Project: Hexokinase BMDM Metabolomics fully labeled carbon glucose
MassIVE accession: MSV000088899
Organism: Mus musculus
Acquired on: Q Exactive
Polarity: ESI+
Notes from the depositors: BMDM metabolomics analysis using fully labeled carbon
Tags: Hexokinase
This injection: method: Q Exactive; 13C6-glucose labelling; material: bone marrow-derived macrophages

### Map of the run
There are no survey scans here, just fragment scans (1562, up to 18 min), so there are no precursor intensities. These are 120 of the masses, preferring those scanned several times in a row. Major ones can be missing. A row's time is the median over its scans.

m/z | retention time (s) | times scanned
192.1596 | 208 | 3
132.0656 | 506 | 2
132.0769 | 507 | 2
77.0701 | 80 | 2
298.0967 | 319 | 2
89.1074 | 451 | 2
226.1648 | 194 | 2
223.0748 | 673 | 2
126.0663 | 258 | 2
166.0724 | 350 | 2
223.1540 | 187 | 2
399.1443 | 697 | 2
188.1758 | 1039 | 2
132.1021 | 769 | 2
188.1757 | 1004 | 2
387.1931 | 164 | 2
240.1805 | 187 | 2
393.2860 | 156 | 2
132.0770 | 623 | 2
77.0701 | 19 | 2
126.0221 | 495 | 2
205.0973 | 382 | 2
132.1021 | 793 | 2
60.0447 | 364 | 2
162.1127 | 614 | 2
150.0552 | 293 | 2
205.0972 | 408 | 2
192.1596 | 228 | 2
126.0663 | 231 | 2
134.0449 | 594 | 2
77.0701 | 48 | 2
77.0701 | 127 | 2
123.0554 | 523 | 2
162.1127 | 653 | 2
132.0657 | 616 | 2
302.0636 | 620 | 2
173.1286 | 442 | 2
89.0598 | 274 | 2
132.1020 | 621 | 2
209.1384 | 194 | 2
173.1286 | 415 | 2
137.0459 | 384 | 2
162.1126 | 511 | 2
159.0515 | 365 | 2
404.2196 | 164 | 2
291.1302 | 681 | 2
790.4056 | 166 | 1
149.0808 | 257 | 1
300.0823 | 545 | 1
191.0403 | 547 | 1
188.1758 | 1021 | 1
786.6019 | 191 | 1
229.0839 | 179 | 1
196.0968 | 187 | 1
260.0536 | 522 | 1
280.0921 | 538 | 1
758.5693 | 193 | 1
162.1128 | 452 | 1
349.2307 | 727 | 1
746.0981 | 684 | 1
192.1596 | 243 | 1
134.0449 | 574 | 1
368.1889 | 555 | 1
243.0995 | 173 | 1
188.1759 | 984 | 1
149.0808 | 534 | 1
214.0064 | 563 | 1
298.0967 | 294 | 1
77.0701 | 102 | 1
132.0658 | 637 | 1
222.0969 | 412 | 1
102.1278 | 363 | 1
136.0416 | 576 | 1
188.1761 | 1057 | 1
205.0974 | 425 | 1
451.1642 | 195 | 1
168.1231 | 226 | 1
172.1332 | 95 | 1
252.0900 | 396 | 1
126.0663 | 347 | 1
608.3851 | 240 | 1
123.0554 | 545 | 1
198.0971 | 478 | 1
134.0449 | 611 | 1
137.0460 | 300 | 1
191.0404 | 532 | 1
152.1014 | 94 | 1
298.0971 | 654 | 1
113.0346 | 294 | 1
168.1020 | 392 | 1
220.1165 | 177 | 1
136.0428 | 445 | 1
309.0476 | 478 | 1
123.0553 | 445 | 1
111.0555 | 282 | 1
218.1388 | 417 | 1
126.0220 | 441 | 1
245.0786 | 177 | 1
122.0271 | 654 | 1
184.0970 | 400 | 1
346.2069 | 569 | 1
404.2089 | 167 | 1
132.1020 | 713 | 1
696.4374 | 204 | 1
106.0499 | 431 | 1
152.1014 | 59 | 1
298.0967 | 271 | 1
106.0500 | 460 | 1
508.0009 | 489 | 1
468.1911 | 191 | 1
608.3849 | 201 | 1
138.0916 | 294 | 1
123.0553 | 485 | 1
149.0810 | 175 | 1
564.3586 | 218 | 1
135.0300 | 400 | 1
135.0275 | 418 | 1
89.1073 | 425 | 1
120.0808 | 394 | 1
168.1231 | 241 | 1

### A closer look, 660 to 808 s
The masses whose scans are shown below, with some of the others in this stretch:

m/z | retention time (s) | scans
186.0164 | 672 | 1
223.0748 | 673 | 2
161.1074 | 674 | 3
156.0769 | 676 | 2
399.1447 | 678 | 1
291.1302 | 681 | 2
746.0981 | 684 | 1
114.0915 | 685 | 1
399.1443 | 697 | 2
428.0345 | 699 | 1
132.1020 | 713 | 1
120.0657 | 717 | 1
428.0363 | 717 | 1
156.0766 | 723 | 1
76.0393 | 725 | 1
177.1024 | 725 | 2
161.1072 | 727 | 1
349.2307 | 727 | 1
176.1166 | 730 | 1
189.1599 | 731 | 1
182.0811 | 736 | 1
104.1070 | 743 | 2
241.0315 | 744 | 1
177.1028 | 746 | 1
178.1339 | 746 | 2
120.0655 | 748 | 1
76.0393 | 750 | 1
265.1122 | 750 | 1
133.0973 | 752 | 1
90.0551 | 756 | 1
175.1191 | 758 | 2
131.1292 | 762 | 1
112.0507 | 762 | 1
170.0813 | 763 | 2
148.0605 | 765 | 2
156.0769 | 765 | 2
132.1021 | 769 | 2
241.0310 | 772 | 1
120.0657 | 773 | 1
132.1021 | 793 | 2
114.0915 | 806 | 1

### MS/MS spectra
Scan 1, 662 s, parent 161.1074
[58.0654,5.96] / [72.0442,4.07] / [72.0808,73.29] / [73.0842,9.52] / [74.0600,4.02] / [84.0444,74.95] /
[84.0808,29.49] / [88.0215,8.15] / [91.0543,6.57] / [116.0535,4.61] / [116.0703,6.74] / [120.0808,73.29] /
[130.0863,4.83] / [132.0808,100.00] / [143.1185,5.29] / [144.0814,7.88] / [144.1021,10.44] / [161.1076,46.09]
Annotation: Composition C10H13N2+; not identified further. Estimated probability 0.98.
Assigned peaks:
58.0654 C3H8N+ (C7H5N lost)
72.0808 C4H10N+ (C6H3N lost)
84.0808 C5H10N+ (C5H3N lost)
91.0543 C7H7+ (C3H6N2 lost)
120.0808 C8H10N+ (C2H3N lost)
132.0808 C9H10N+ (CH3N lost)
144.0814 C10H10N+ (NH3 lost)
161.1076 C10H13N2+ precursor

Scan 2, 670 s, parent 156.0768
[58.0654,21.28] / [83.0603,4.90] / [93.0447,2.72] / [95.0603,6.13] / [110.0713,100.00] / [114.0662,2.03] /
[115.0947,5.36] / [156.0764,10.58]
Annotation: Formula C6H9N3O2, ion [M+H]+. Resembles histidine (NC(Cc1cnc[nH]1)C(=O)O) but not peak for peak; possibly an isomer. (Organic acids and derivatives / Carboxylic acids and derivatives).
Assigned peaks:
83.0603 C4H7N2+ (C2H3NO2 lost)
93.0447 C5H5N2+ (CH5NO2 lost)
95.0603 C5H7N2+ (CH3NO2 lost)
110.0713 C5H8N3+ (CH2O2 lost)
156.0764 C6H10N3O2+ precursor

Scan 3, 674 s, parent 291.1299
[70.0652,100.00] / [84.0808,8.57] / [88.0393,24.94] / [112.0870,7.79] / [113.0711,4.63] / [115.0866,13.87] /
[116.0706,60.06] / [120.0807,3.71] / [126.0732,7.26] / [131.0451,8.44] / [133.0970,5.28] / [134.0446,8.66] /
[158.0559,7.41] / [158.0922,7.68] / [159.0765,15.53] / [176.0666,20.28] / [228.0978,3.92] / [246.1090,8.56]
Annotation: Formula C10H18N4O6, ion [M+H]+. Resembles Argininosuccinic acid (N=C(NCCCC(N)C(=O)O)NC(CC(=O)O)C(=O)O) but not peak for peak; possibly an isomer. (Organic acids and derivatives / Carboxylic acids and derivatives).
Assigned peaks:
70.0652 C4H8N+
88.0393 C3H6NO2+
112.0870 C5H10N3+ (C5H9NO6 lost)
113.0711 C5H9N2O+ (C5H10N2O5 lost)
115.0866 C5H11N2O+ (C5H8N2O5 lost)
116.0706 C5H10NO2+ (C5H9N3O4 lost)
131.0451 C4H7N2O3+ (C6H12N2O3 lost)
133.0970 C5H13N2O2+ (C5H6N2O4 lost)
134.0446 C4H8NO4+ (C6H11N3O2 lost)
158.0559 C5H8N3O3+ (C5H11NO3 lost)
159.0765 C6H11N2O3+ (C4H8N2O3 lost)
176.0666 C5H10N3O4+ (C5H9NO2 lost)
228.0978 C9H14N3O4+ (CH5NO2 lost)
246.1090 C9H16N3O5+ (CH3NO lost)

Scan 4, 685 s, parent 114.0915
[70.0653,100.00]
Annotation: C6H12NO+; most likely C6H11NO as [M+H]+. No structure assigned. Estimated probability 0.98.
Possible structures for C6H11NO [M+H]+ (probability):
2,4,5-trimethyl-2,5-dihydro-1,3-oxazole, CC1=NC(C)OC1C (26%)
none of these (74%)
Assigned peaks:
70.0653 C4H8N+ (C2H4O lost)

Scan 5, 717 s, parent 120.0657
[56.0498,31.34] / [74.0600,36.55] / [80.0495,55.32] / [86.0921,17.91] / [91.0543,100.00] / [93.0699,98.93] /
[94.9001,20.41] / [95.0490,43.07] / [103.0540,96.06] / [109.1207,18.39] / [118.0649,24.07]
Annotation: C4H10NO3+; most likely C4H9NO3 as [M+H]+. No structure assigned.

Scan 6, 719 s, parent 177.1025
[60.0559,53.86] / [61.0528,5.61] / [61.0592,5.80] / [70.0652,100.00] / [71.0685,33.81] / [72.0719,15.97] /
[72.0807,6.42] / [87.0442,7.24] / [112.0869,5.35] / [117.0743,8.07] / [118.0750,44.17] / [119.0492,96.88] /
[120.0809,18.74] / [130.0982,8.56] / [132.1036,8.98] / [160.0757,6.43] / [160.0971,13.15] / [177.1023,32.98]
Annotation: Ion formula probably C10H13N2O+. Estimated probability 0.52.
Assigned peaks:
70.0652 C4H8N+ (C6H5NO lost)
72.0807 C4H10N+ (C6H3NO lost)
119.0492 C8H7O+ (C2H6N2 lost)
120.0809 C8H10N+ (C2H3NO lost)
160.0757 C10H10NO+ (NH3 lost)
177.1023 C10H13N2O+ precursor

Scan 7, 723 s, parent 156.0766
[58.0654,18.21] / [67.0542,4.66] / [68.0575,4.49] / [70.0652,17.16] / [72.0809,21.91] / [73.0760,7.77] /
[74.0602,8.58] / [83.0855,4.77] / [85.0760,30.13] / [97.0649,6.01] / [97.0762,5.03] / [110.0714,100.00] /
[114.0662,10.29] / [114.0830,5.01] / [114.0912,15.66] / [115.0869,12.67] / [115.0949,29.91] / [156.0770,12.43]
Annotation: [M+H]+ of C6H9N3O2, probably histidine, NC(Cc1c[nH]cn1)C(=O)O. Estimated probability 0.89. Class: Carboxylic acids and derivatives.
Possible structures for C6H9N3O2 [M+H]+ (probability):
histidine, NC(Cc1c[nH]cn1)C(=O)O (89%)
none of these (11%)
Assigned peaks:
58.0654 C3H8N+ (C3H2N2O2 lost)
67.0542 C5H7+ (CH3N3O2 lost)
70.0652 C4H8N+ (C2H2N2O2 lost)
72.0809 C4H10N+ (C2N2O2 lost)
73.0760 C3H9N2+ (C3HNO2 lost)
74.0602 C3H8NO+ (C3H2N2O lost)
85.0760 C4H9N2+ (C2HNO2 lost)
97.0762 C5H9N2+ (CHNO2 lost)
110.0714 C5H8N3+ histidine immonium
114.0662 C4H8N3O+ (C2H2O lost)
156.0770 C6H10N3O2+ precursor

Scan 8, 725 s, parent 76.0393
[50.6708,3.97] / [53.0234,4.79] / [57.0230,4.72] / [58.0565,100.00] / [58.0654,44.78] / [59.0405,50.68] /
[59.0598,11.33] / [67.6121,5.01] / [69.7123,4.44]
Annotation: Composition C2H6NO2+; not identified further. Some main peaks are unassigned, so the spectrum may be mixed.

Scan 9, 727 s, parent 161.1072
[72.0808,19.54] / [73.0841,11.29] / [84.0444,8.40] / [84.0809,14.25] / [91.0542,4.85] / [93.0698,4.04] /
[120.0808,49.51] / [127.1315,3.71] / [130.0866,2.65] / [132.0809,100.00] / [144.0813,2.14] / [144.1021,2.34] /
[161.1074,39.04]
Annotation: Composition C10H13N2+; not identified further. Estimated probability 0.98.
Assigned peaks:
72.0808 C4H10N+ (C6H3N lost)
84.0809 C5H10N+ (C5H3N lost)
91.0542 C7H7+ (C3H6N2 lost)
93.0698 C7H9+ (C3H4N2 lost)
120.0808 C8H10N+ (C2H3N lost)
132.0809 C9H10N+ (CH3N lost)
161.1074 C10H13N2+ precursor

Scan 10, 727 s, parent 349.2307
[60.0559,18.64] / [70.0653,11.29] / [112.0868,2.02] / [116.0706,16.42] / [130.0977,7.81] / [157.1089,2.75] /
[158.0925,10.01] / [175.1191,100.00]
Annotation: Composition C12H29N8O4+; not identified further. Estimated probability 0.99. Class: Carboxylic acids and derivatives.
Assigned peaks:
70.0653 C4H8N+
116.0706 C5H10NO2+
130.0977 C5H12N3O+
158.0925 C6H12N3O2+ (C6H17N5O2 lost)
175.1191 C6H15N4O2+ (C6H14N4O2 lost)

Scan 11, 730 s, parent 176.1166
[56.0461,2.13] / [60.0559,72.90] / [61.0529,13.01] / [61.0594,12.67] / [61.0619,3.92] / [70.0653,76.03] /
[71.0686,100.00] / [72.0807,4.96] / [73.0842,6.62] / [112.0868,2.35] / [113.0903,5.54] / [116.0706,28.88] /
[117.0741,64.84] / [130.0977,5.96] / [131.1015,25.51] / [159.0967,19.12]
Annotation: Fragments with one fitting formula: 116.0706 C5H10NO2+, 70.0653 C4H8N+.

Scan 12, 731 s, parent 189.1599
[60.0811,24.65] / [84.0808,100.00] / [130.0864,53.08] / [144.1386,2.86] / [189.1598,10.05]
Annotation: Composition C9H21N2O2+; not identified further. Estimated probability 1.00. Class: Carboxylic acids and derivatives.
Assigned peaks:
60.0811 C3H10N+ (C6H11NO2 lost)
84.0808 C5H10N+ (C4H11NO2 lost)
130.0864 C6H12NO2+ (C3H9N lost)
189.1598 C9H21N2O2+ precursor

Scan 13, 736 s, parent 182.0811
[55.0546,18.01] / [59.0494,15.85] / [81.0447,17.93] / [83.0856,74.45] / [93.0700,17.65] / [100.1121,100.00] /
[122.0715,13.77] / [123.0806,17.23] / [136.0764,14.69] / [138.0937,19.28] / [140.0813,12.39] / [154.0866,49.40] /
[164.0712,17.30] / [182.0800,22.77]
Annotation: Composition C9H12NO3+; not identified further. Estimated probability 1.00.
Possible structures for C9H11NO3 [M+H]+ (probability):
Tyrosine, NC(Cc1ccc(O)cc1)C(=O)O (15%)
CC12C(=O)N=C(O)C1C1CCC2O1 (5%)
none of these (80%)
Assigned peaks:
55.0546 C4H7+ (C5H5NO3 lost)
59.0494 C3H7O+ (C6H5NO2 lost)
83.0856 C6H11+ (C3HNO3 lost)
93.0700 C7H9+ (C2H3NO3 lost)
123.0806 C8H11O+ (CHNO2 lost)
136.0764 C8H10NO+ (CH2O2 lost)
154.0866 C8H12NO2+ (CO lost)
164.0712 C9H10NO2+ (H2O lost)
182.0800 C9H12NO3+ precursor

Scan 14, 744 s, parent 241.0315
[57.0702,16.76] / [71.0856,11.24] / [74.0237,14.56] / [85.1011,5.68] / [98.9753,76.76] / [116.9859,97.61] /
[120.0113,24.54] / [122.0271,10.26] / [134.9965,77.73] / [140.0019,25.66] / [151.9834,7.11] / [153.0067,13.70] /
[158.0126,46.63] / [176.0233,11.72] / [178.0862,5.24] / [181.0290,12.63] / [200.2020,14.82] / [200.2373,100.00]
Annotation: Composition C6H13N2O4S2+; not identified further. Some main peaks are unassigned, so the spectrum may be mixed.

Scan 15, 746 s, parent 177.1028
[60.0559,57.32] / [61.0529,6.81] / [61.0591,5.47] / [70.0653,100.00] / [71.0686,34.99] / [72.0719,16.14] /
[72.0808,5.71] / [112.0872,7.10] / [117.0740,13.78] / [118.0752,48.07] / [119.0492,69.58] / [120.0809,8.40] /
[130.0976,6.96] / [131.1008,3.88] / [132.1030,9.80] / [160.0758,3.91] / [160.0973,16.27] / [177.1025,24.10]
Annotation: Ion formula probably C10H13N2O+.

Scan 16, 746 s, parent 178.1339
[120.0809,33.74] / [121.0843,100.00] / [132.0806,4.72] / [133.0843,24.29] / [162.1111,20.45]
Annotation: Composition C10H16N3+; not identified further. This scan alone may not settle the call. Some main peaks are unassigned, so the spectrum may be mixed.

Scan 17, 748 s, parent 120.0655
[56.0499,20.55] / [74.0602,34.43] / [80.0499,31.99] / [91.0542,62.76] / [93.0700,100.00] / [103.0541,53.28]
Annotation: C4H10NO3+; most likely C4H9NO3 as [M+H]+. No structure assigned.

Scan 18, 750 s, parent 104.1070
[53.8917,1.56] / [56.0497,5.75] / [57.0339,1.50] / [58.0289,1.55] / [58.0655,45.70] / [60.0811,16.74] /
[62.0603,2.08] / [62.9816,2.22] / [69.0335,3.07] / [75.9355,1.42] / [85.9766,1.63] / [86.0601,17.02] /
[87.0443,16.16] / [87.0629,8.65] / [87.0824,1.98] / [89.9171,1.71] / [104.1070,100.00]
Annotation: [M]+ of C5H14NO; best candidate, uncertain: Choline, C[N+](C)(C)CCO. Estimated probability 0.55. Class: Organonitrogen compounds.
Possible structures for C5H14NO [M]+ (probability):
Choline, C[N+](C)(C)CCO (55%)
none of these (45%)
Assigned peaks:
56.0497 C3H6N+
58.0655 C3H8N+ (C2H6O lost)
60.0811 C3H10N+ (C2H4O lost)
62.0603 C2H8NO+ (C3H6 lost)
104.1070 C5H14NO+ precursor

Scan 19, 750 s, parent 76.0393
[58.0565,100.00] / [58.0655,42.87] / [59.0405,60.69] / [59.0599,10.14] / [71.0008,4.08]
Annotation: Composition C2H6NO2+; not identified further. Some main peaks are unassigned, so the spectrum may be mixed.

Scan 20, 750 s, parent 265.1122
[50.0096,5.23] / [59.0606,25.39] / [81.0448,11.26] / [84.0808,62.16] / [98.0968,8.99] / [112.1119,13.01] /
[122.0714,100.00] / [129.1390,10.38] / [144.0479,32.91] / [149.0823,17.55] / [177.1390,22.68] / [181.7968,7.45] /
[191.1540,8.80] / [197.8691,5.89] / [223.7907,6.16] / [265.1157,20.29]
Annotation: Ion formula probably C12H17N4OS+. This spectrum alone may not be enough to confirm it. Estimated probability 0.80.
Assigned peaks:
59.0606 C2H7N2+
81.0448 C4H5N2+ (C8H12N2OS lost)
84.0808 C5H10N+ (C7H7N3OS lost)
98.0968 C6H12N+ (C6H5N3OS lost)
112.1119 C7H14N+ (C5H3N3OS lost)
122.0714 C6H8N3+ (C6H9NOS lost)
144.0479 C6H10NOS+ (C6H7N3 lost)
149.0823 C7H9N4+ (C5H8OS lost)
177.1390 C11H17N2+ (CN2OS lost)

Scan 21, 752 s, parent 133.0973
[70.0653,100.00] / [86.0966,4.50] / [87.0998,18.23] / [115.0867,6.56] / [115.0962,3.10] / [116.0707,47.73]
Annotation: [M+H]+ of C5H12N2O2, probably Ornithine, NCCCC(N)C(=O)O. Estimated probability 0.82. Class: Carboxylic acids and derivatives.
Possible structures for C5H12N2O2 [M+H]+ (probability):
Ornithine, NCCCC(N)C(=O)O (82%)
none of these (18%)
Assigned peaks:
70.0653 C4H8N+ (CH5NO2 lost)
115.0867 C5H11N2O+ (H2O lost)
116.0707 C5H10NO2+ (NH3 lost)

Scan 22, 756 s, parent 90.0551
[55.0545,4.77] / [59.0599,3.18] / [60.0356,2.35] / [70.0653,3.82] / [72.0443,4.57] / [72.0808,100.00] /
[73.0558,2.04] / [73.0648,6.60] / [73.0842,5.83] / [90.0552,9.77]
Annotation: Composition C3H8NO2+; not identified further. Some main peaks are unassigned, so the spectrum may be mixed.

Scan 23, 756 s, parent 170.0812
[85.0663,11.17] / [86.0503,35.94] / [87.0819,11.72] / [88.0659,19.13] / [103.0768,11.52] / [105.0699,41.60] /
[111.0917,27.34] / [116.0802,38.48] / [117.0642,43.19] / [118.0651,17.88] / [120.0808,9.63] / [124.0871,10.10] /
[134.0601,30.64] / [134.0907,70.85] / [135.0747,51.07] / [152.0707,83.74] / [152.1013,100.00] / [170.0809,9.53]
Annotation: C8H12NO3+; most likely C8H11NO3 as [M+H]+. No structure assigned. Some main peaks are unassigned, so the spectrum may be mixed.

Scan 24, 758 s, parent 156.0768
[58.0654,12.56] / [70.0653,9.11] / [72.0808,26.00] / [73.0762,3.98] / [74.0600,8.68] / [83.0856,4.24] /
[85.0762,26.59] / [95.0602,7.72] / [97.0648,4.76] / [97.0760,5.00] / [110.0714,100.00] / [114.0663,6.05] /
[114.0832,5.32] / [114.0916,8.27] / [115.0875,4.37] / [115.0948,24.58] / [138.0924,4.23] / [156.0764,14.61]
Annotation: [M+H]+ of C6H9N3O2, probably histidine, NC(Cc1c[nH]cn1)C(=O)O. Estimated probability 0.89. Class: Carboxylic acids and derivatives.
Possible structures for C6H9N3O2 [M+H]+ (probability):
histidine, NC(Cc1c[nH]cn1)C(=O)O (89%)
none of these (11%)
Assigned peaks:
58.0654 C3H8N+ (C3H2N2O2 lost)
70.0653 C4H8N+ (C2H2N2O2 lost)
72.0808 C4H10N+ (C2N2O2 lost)
74.0600 C3H8NO+ (C3H2N2O lost)
85.0762 C4H9N2+ (C2HNO2 lost)
95.0602 C5H7N2+ (CH3NO2 lost)
97.0760 C5H9N2+ (CHNO2 lost)
110.0714 C5H8N3+ histidine immonium
114.0663 C4H8N3O+ (C2H2O lost)
156.0764 C6H10N3O2+ precursor

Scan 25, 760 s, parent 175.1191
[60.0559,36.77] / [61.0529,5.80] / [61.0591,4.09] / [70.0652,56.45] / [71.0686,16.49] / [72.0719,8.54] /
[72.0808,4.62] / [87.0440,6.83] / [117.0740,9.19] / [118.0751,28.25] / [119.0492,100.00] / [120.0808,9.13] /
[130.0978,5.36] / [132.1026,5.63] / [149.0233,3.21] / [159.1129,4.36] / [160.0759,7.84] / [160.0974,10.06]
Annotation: Composition C6H15N4O2+; not identified further. This scan alone may not settle the call. Some main peaks are unassigned, so the spectrum may be mixed.

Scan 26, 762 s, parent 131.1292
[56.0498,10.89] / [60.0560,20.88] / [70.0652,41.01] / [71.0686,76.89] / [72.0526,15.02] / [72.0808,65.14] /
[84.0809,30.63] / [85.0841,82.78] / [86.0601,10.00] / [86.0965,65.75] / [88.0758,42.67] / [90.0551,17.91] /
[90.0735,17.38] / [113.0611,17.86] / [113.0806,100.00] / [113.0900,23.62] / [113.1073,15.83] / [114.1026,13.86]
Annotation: Composition C5H15N4+; not identified further.

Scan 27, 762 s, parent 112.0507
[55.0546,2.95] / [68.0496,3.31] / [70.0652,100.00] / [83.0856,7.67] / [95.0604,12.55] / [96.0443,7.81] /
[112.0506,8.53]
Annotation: C4H6N3O+; most likely C4H5N3O as [M+H]+. No structure assigned. Some main peaks are unassigned, so the spectrum may be mixed.

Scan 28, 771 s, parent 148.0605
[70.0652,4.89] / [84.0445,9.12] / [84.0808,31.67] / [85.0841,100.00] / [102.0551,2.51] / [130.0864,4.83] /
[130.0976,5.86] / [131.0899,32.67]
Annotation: Composition C5H10NO4+; not identified further. Some main peaks are unassigned, so the spectrum may be mixed.

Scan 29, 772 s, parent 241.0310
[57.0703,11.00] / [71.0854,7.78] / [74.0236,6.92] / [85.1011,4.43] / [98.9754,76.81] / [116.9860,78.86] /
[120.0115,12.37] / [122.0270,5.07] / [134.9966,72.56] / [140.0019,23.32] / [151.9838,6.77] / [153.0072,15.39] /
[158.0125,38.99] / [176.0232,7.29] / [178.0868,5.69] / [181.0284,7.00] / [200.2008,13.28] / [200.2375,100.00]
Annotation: Composition C6H13N2O4S2+; not identified further. Some main peaks are unassigned, so the spectrum may be mixed.

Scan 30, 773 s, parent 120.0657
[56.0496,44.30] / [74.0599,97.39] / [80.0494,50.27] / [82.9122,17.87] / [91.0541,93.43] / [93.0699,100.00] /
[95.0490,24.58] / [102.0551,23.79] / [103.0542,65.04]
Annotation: C4H10NO3+; most likely C4H9NO3 as [M+H]+. No structure assigned.

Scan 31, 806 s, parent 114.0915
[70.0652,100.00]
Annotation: C6H12NO+; most likely C6H11NO as [M+H]+. No structure assigned. Estimated probability 0.97.
Possible structures for C6H11NO [M+H]+ (probability):
2,4,5-trimethyl-2,5-dihydro-1,3-oxazole, CC1=NC(C)OC1C (26%)
none of these (74%)
Assigned peaks:
70.0652 C4H8N+ (C2H4O lost)

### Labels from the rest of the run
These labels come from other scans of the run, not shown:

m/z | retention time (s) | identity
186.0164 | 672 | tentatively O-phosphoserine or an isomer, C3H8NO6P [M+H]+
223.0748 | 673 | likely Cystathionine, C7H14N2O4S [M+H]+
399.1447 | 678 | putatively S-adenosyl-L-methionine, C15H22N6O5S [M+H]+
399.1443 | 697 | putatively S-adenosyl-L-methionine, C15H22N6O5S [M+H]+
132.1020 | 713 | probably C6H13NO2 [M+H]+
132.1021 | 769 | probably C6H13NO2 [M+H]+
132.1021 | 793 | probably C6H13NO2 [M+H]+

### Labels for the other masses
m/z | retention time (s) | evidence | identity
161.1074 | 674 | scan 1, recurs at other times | C10H13N2+ (perhaps background, or a peak's tail)
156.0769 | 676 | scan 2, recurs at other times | tentatively histidine or an isomer, C6H9N3O2 [M+H]+ (perhaps background, or a peak's tail)
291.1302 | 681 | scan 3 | tentatively Argininosuccinic acid or an isomer, C10H18N4O6 [M+H]+
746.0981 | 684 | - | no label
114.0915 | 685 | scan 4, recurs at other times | probably C6H11NO [M+H]+ (perhaps background, or a peak's tail)
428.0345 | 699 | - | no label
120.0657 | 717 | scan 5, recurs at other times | probably C4H9NO3 [M+H]+ (perhaps background, or a peak's tail)
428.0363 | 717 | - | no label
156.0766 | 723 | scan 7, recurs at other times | likely histidine, C6H9N3O2 [M+H]+ (perhaps background, or a peak's tail)
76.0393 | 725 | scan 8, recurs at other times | probably C2H6NO2+ (the spectrum may be mixed) (perhaps background, or a peak's tail)
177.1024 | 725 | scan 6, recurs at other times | tentatively C10H13N2O+ (perhaps background, or a peak's tail)
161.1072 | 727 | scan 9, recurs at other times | C10H13N2+ (perhaps background, or a peak's tail)
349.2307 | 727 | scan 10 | C12H29N8O4+
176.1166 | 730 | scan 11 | no label
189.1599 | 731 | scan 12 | C9H21N2O2+
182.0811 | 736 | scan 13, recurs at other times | C9H12NO3+ (perhaps background, or a peak's tail)
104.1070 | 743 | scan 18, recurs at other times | tentatively Choline, C5H14NO [M]+ (perhaps background, or a peak's tail)
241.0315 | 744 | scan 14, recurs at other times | probably C6H13N2O4S2+ (the spectrum may be mixed) (perhaps background, or a peak's tail)
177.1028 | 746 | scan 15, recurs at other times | tentatively C10H13N2O+ (perhaps background, or a peak's tail)
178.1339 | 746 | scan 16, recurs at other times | probably C10H16N3+ (the spectrum may be mixed) (perhaps background, or a peak's tail)
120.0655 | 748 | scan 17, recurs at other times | probably C4H9NO3 [M+H]+ (perhaps background, or a peak's tail)
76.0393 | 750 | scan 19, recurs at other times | probably C2H6NO2+ (the spectrum may be mixed) (perhaps background, or a peak's tail)
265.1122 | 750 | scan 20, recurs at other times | tentatively C12H17N4OS+ (perhaps background, or a peak's tail)
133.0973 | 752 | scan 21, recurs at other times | likely Ornithine, C5H12N2O2 [M+H]+ (perhaps background, or a peak's tail)
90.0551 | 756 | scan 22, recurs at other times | probably C3H8NO2+ (the spectrum may be mixed) (perhaps background, or a peak's tail)
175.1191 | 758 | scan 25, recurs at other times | probably C6H15N4O2+ (the spectrum may be mixed) (perhaps background, or a peak's tail)
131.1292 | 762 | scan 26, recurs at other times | probably C5H15N4+ (perhaps background, or a peak's tail)
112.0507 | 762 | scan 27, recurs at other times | probably C4H5N3O [M+H]+ (the spectrum may be mixed) (perhaps background, or a peak's tail)
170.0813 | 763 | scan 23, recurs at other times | probably C8H11NO3 [M+H]+ (the spectrum may be mixed) (perhaps background, or a peak's tail)
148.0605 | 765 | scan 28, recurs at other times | probably C5H10NO4+ (the spectrum may be mixed) (perhaps background, or a peak's tail)
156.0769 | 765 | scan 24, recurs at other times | likely histidine, C6H9N3O2 [M+H]+ (perhaps background, or a peak's tail)
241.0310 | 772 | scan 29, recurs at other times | probably C6H13N2O4S2+ (the spectrum may be mixed) (perhaps background, or a peak's tail)
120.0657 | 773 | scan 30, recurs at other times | probably C4H9NO3 [M+H]+ (perhaps background, or a peak's tail)
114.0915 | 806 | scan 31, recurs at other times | probably C6H11NO [M+H]+ (perhaps background, or a peak's tail)